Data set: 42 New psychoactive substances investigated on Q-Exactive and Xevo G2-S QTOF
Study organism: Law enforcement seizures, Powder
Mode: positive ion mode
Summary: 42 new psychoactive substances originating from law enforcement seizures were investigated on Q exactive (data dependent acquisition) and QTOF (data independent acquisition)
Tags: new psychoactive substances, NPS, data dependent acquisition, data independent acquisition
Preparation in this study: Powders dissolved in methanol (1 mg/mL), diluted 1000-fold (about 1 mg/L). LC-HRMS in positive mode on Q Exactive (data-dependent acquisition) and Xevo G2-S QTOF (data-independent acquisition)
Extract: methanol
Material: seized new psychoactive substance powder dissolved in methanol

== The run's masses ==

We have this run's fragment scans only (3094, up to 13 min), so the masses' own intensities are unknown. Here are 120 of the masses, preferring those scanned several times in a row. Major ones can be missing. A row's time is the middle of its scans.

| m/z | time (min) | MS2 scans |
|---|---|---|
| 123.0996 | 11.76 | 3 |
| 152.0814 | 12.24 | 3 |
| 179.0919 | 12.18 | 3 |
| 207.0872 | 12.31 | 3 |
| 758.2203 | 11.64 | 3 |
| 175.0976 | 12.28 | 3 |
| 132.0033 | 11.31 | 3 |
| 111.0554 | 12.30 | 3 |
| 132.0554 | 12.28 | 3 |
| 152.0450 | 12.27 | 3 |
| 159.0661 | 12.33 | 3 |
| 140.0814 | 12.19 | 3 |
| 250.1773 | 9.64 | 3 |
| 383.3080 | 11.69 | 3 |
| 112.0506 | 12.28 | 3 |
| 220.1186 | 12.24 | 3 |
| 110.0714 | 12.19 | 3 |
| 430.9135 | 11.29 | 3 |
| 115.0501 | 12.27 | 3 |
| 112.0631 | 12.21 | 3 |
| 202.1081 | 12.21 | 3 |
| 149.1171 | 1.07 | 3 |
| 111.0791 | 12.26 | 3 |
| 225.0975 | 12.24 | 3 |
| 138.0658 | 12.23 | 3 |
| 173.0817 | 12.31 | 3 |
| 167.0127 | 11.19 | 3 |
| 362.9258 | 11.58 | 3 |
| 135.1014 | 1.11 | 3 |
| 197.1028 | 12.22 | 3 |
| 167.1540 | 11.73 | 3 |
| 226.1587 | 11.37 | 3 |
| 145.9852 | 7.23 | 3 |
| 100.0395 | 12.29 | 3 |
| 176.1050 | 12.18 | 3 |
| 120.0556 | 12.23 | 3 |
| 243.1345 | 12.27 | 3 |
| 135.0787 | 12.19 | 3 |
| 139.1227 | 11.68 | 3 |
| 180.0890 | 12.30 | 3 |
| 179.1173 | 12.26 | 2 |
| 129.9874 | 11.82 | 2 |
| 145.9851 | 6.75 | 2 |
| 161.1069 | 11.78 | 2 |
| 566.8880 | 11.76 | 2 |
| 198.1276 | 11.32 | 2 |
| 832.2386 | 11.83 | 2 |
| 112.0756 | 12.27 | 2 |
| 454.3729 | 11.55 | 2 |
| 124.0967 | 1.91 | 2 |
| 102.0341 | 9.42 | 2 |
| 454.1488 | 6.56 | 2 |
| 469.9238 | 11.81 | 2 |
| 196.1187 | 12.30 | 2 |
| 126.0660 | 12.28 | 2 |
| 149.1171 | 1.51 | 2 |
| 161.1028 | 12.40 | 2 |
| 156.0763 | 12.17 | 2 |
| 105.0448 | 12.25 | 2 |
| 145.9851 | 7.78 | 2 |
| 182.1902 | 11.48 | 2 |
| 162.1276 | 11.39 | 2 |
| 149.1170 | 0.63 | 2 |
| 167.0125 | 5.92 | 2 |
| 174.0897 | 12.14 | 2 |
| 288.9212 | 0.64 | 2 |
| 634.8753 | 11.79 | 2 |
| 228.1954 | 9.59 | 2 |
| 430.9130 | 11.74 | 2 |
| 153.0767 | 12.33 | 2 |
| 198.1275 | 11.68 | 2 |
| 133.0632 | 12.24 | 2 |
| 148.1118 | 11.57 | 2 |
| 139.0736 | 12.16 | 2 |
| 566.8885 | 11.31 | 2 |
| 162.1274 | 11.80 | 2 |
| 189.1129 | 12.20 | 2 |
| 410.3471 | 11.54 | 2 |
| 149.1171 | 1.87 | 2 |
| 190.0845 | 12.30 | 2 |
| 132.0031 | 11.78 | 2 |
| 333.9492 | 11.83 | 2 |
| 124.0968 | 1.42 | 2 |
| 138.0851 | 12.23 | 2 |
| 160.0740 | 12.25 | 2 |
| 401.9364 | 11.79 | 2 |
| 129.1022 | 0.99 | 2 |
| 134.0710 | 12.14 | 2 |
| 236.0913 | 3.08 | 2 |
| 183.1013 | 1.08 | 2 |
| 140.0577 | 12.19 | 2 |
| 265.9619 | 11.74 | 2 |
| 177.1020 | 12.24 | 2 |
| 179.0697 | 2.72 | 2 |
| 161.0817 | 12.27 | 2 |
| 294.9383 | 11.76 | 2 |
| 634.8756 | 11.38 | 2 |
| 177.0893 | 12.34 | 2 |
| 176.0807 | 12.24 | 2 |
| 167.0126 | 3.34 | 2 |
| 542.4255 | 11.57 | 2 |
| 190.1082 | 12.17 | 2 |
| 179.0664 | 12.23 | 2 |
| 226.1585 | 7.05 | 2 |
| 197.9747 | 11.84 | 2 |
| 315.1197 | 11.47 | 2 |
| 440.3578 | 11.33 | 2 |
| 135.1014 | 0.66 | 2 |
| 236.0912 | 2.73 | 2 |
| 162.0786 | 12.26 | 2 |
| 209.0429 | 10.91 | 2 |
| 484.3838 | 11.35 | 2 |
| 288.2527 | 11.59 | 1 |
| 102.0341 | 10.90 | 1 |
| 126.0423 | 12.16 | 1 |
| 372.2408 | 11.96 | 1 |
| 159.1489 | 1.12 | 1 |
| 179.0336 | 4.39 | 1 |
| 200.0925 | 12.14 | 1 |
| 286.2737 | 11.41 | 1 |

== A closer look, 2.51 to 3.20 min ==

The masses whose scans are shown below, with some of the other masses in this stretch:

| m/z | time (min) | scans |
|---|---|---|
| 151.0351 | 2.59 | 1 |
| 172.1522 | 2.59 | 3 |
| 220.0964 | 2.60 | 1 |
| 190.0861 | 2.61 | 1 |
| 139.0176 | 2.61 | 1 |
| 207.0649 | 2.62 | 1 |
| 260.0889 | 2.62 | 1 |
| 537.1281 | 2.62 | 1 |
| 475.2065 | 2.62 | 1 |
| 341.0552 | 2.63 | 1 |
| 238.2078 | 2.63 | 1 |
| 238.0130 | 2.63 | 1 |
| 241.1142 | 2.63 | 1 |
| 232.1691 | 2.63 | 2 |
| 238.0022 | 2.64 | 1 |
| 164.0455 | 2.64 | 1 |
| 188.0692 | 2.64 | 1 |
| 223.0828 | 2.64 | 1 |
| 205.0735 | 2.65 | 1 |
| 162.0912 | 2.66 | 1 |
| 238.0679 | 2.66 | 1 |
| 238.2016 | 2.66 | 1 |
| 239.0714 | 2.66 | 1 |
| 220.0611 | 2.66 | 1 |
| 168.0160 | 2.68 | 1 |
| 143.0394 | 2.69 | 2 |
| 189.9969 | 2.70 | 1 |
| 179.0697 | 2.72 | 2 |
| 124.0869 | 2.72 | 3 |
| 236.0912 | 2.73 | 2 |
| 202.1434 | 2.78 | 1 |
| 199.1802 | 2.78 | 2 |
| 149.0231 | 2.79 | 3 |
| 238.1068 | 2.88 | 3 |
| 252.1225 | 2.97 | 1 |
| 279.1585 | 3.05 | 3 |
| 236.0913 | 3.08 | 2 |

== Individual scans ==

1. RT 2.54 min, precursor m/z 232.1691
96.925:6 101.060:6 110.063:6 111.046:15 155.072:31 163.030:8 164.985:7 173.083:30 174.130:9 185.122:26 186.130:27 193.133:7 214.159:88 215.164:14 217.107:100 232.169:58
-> C15H22NO+; most likely C15H21NO as [M+H]+. No structure assigned.

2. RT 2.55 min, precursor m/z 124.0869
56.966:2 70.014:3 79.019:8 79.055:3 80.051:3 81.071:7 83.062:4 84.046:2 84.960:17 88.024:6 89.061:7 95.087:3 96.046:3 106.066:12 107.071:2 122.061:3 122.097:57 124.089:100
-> Low-mass fragments fit 83.062 C4H7N2+, 81.071 C6H9+, 79.055 C6H7+.

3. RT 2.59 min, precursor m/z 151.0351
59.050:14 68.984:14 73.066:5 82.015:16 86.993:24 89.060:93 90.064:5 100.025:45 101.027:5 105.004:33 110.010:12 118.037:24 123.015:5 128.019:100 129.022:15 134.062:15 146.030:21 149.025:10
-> Reads as magnesium adduct ion (MgC5H7N2O2+).

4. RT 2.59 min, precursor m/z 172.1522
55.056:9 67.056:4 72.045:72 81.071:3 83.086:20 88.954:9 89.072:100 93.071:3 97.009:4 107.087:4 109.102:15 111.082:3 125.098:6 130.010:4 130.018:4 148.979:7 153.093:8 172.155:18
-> C9H19N2O+; most likely C9H18N2O as [M+H]+. No structure assigned. The selected precursor is its M+1 isotope peak.

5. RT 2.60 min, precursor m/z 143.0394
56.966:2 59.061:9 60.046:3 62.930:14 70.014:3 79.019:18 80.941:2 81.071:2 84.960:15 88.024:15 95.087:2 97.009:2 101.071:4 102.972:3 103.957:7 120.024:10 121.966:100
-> No confident match or formula.

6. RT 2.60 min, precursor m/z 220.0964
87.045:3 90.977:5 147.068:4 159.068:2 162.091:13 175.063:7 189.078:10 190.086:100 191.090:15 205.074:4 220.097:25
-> Best ion formula, uncertain: C12H14NO3+.
Peak assignments: 162.091 C10H12NO+ loss of C2H2O2 | 190.086 C11H12NO2+ loss of CH2O | 220.097 precursor

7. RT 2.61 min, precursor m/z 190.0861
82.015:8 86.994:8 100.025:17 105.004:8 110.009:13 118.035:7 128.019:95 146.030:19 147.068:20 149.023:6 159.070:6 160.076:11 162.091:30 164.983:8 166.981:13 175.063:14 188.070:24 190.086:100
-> C11H12NO2+; most likely C11H11NO2 as [M+H]+. No structure assigned.

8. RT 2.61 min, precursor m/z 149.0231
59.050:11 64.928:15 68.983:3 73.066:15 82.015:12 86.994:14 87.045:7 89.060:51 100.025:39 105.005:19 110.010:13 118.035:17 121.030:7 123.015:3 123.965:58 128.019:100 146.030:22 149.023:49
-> Best ion formula, uncertain: C8H5O3+. This spectrum alone may not be enough to confirm it. Much of the strong signal is not assigned to this ion.

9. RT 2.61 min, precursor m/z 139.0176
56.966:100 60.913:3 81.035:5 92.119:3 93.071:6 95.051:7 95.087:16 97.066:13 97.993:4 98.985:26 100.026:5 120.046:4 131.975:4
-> Reads as calcium adduct ion (CaC4H7N2O+). A better scan would help confirm this.

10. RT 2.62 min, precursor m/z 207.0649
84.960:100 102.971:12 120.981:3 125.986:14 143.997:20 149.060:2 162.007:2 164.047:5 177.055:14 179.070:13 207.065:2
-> Reads as calcium adduct ion (CaC5H15N2O4+).

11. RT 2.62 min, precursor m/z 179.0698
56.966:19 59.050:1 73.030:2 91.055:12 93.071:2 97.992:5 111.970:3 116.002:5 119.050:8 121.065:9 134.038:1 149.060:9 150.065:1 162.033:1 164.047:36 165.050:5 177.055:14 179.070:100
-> C10H11O3+; most likely C10H10O3 as [M+H]+. No structure assigned.
Peak assignments: 73.030 C3H5O2+ | 91.055 C7H7+ loss of C3H4O3 | 93.071 C7H9+ loss of C3H2O3 | 119.050 C8H7O+ loss of C2H4O2 | 121.065 C8H9O+ loss of C2H2O2 | 149.060 C9H9O2+ loss of CH2O | 179.070 precursor
Possible structures for C10H10O3 [M+H]+ (probability): 6-ethenyl-4-methoxy-1,3-benzodioxole, C=Cc1cc(OC)c2c(c1)OCO2 (0.06) | 5,7-dimethoxy-1-benzofuran, COc1cc(OC)c2occc2c1 (0.04) | something else (0.90)

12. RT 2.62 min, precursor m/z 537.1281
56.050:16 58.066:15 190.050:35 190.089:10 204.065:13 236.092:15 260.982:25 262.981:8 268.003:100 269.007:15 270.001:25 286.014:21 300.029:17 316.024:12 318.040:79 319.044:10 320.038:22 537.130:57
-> Low-mass fragments fit 58.066 C3H8N+, 56.050 C3H6N+. Tentative formulas, best first: C22H25N4O10S+, score 0.11.

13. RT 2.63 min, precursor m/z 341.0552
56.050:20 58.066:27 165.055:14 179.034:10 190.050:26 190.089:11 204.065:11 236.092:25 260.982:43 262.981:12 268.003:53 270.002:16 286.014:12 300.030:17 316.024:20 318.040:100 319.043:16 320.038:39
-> Low-mass fragments fit 58.066 C3H8N+, 56.050 C3H6N+.

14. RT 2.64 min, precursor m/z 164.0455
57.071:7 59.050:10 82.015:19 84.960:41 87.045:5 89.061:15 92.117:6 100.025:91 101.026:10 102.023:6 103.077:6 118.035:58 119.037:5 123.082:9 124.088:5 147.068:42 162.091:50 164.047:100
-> Low-mass fragments fit 87.045 C4H7O2+, 59.050 C3H7O+.

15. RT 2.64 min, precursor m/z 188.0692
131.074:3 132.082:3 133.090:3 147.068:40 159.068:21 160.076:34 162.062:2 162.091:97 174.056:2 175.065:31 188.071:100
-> Best ion formula, uncertain: C11H10NO2+.

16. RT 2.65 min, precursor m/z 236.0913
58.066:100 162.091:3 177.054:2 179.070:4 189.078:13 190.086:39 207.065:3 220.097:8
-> Best ion formula, uncertain: C12H14NO4+.
Peak assignments: 58.066 C3H8N+ | 190.086 C11H12NO2+ loss of CH2O2

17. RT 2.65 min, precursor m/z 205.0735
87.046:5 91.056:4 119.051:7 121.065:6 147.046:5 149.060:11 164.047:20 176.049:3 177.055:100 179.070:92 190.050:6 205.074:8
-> Reads as calcium adduct ion (CaC8H16NONa+).

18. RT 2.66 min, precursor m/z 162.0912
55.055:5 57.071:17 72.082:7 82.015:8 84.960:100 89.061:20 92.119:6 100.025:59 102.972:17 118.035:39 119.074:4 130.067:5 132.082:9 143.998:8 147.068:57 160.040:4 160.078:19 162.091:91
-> Best ion formula, uncertain: C10H12NO+. Possibly formed in the source. Much of the strong signal is not assigned to this ion.

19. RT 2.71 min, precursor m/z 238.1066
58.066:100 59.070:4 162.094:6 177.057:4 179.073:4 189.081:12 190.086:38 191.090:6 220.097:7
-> Formula only (level 4): C12H15NO4, [M+H]+.
Peak assignments: 58.066 C3H8N+ | 190.086 C11H12NO2+ loss of CH4O2 | 220.097 C12H14NO3+ loss of H2O

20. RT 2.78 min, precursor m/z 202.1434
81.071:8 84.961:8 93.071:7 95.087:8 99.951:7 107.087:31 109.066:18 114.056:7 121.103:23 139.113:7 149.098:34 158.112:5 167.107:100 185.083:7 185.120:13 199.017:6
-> C10H20NO3+; most likely C10H16O3 as [M+NH4]+. No structure assigned.
Peak assignments: 81.071 C6H9+ | 93.071 C7H9+ | 95.087 C7H11+ | 107.087 C8H11+ | 109.066 C7H9O+ | 121.103 C9H13+ | 139.113 C9H15O+ loss of CH5NO2 | 149.098 C10H13O+ loss of 2 H2O + NH3 | 167.107 C10H15O2+ loss of H2O + NH3
Possible structures for C10H16O3 [M+NH4]+ (probability): CC(=O)CCCCC1CCC(=O)O1 (in silico) (0.17) | CC(=O)CCC1CC(=O)OC1(C)C (0.03) | 6,6-dimethyl-5-(2-oxopropyl)oxan-2-one, CC(=O)CC1CCC(=O)OC1(C)C (0.03) | something else (0.77)

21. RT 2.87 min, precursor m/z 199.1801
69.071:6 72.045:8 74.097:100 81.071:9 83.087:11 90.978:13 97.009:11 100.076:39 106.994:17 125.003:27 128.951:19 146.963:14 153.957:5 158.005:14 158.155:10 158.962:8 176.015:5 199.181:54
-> C11H23N2O+; most likely C11H22N2O as [M+H]+. No structure assigned. Likely class: Organic carbonic acids and derivatives.
Peak assignments: 69.071 C5H9+ | 72.045 C3H6NO+ | 74.097 C4H12N+ | 81.071 C6H9+ | 83.087 C6H11+ | 100.076 C5H10NO+ loss of C6H13N | 158.155 C9H20NO+ loss of C2H3N | 199.181 precursor
Possible structures for C11H22N2O [M+H]+ (probability): 3-cyclohexyl-1,1-diethylurea, CCN(CC)C(=O)NC1CCCCC1 (0.36) | something else (0.64)

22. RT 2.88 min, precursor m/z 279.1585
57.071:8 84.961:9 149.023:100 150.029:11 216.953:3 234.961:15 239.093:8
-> C16H23O4+; most likely C16H22O4 as [M+H]+. No structure assigned.
Peak assignments: 57.071 C4H9+ | 149.023 C8H5O3+

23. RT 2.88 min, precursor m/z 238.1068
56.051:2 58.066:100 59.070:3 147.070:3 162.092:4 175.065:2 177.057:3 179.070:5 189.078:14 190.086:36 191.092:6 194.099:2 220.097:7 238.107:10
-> Formula C12H15NO4 ([M+H]+), rings plus double bonds: 6. No structure assigned.
Peak assignments: 58.066 C3H8N+ | 179.070 C10H11O3+ loss of C2H5NO | 190.086 C11H12NO2+ loss of CH4O2 | 220.097 C12H14NO3+ loss of H2O | 238.107 precursor

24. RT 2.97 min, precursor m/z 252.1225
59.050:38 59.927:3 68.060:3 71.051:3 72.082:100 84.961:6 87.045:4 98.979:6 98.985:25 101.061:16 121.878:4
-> Tentative formulas, best first: C13H18NO4+, score 0.78. The first would be C13H17NO4 as [M+H]+. Under C13H18NO4+: fragments: 101.061 C5H9O2+, 72.082 C4H10N+, 59.050 C3H7O+.

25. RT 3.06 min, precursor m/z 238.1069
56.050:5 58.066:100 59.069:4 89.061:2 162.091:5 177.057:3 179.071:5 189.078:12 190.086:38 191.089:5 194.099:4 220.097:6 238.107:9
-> Best formula C12H15NO4 as [M+H]+; not identified further.
Peak assignments: 56.050 C3H6N+ | 58.066 C3H8N+ | 162.091 C10H12NO+ loss of C2H4O3 | 179.071 C10H11O3+ loss of C2H5NO | 190.086 C11H12NO2+ loss of CH4O2 | 220.097 C12H14NO3+ loss of H2O | 238.107 precursor

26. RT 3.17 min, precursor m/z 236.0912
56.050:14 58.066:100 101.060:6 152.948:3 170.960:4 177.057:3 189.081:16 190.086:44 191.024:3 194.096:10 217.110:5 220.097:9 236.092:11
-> Best ion formula, uncertain: C12H14NO4+.
Peak assignments: 56.050 C3H6N+ | 58.066 C3H8N+ | 101.060 C5H9O2+ | 190.086 C11H12NO2+ loss of CH2O2 | 236.092 precursor

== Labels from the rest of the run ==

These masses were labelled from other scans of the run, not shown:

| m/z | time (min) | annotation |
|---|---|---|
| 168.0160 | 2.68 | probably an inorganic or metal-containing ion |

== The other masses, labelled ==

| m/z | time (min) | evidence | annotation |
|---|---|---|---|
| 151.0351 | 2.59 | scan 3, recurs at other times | probably a magnesium adduct ion (perhaps background, or a peak's tail) |
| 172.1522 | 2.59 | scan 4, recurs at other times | perhaps an isotope peak of C9H19N2O+ (perhaps background, or a peak's tail) |
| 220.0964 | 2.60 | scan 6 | tentatively C12H14NO3+ |
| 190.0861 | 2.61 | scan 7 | probably C11H11NO2 [M+H]+ |
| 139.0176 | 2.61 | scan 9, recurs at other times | probably a calcium adduct ion (perhaps background, or a peak's tail) |
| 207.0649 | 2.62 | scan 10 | probably a calcium adduct ion |
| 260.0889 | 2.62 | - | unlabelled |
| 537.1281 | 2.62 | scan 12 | unlabelled |
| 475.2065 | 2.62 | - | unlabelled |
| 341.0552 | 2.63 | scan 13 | unlabelled |
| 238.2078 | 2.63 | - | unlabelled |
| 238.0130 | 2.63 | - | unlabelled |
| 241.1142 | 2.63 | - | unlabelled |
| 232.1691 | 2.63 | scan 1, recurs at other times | probably C15H21NO [M+H]+ (perhaps background, or a peak's tail) |
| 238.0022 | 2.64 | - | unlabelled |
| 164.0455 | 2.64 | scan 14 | unlabelled |
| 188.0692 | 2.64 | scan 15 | tentatively C11H10NO2+ |
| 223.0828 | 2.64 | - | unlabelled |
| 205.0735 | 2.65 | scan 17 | probably a calcium adduct ion |
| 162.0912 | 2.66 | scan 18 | tentatively C10H12NO+ (the spectrum may be mixed) |
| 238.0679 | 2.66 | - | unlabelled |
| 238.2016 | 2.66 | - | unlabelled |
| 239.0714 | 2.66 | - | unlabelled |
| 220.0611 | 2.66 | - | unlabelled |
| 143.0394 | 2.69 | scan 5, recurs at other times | unlabelled (perhaps background, or a peak's tail) |
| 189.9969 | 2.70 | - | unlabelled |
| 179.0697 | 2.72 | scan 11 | probably C10H10O3 [M+H]+ |
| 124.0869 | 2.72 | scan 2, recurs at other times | unlabelled (perhaps background, or a peak's tail) |
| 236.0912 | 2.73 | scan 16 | tentatively C12H14NO4+ |
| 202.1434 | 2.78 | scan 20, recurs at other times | probably C10H16O3 [M+NH4]+ (perhaps background, or a peak's tail) |
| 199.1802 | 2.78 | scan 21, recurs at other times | probably C11H22N2O [M+H]+ (perhaps background, or a peak's tail) |
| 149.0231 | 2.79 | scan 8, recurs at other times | tentatively C8H5O3+ (the spectrum may be mixed) (perhaps background, or a peak's tail) |
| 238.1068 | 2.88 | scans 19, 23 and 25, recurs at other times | probably C12H15NO4 [M+H]+ (perhaps background, or a peak's tail) |
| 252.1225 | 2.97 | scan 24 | unlabelled |
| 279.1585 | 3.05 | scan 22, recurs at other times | probably C16H22O4 [M+H]+ (perhaps background, or a peak's tail) |
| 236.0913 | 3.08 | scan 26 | tentatively C12H14NO4+ |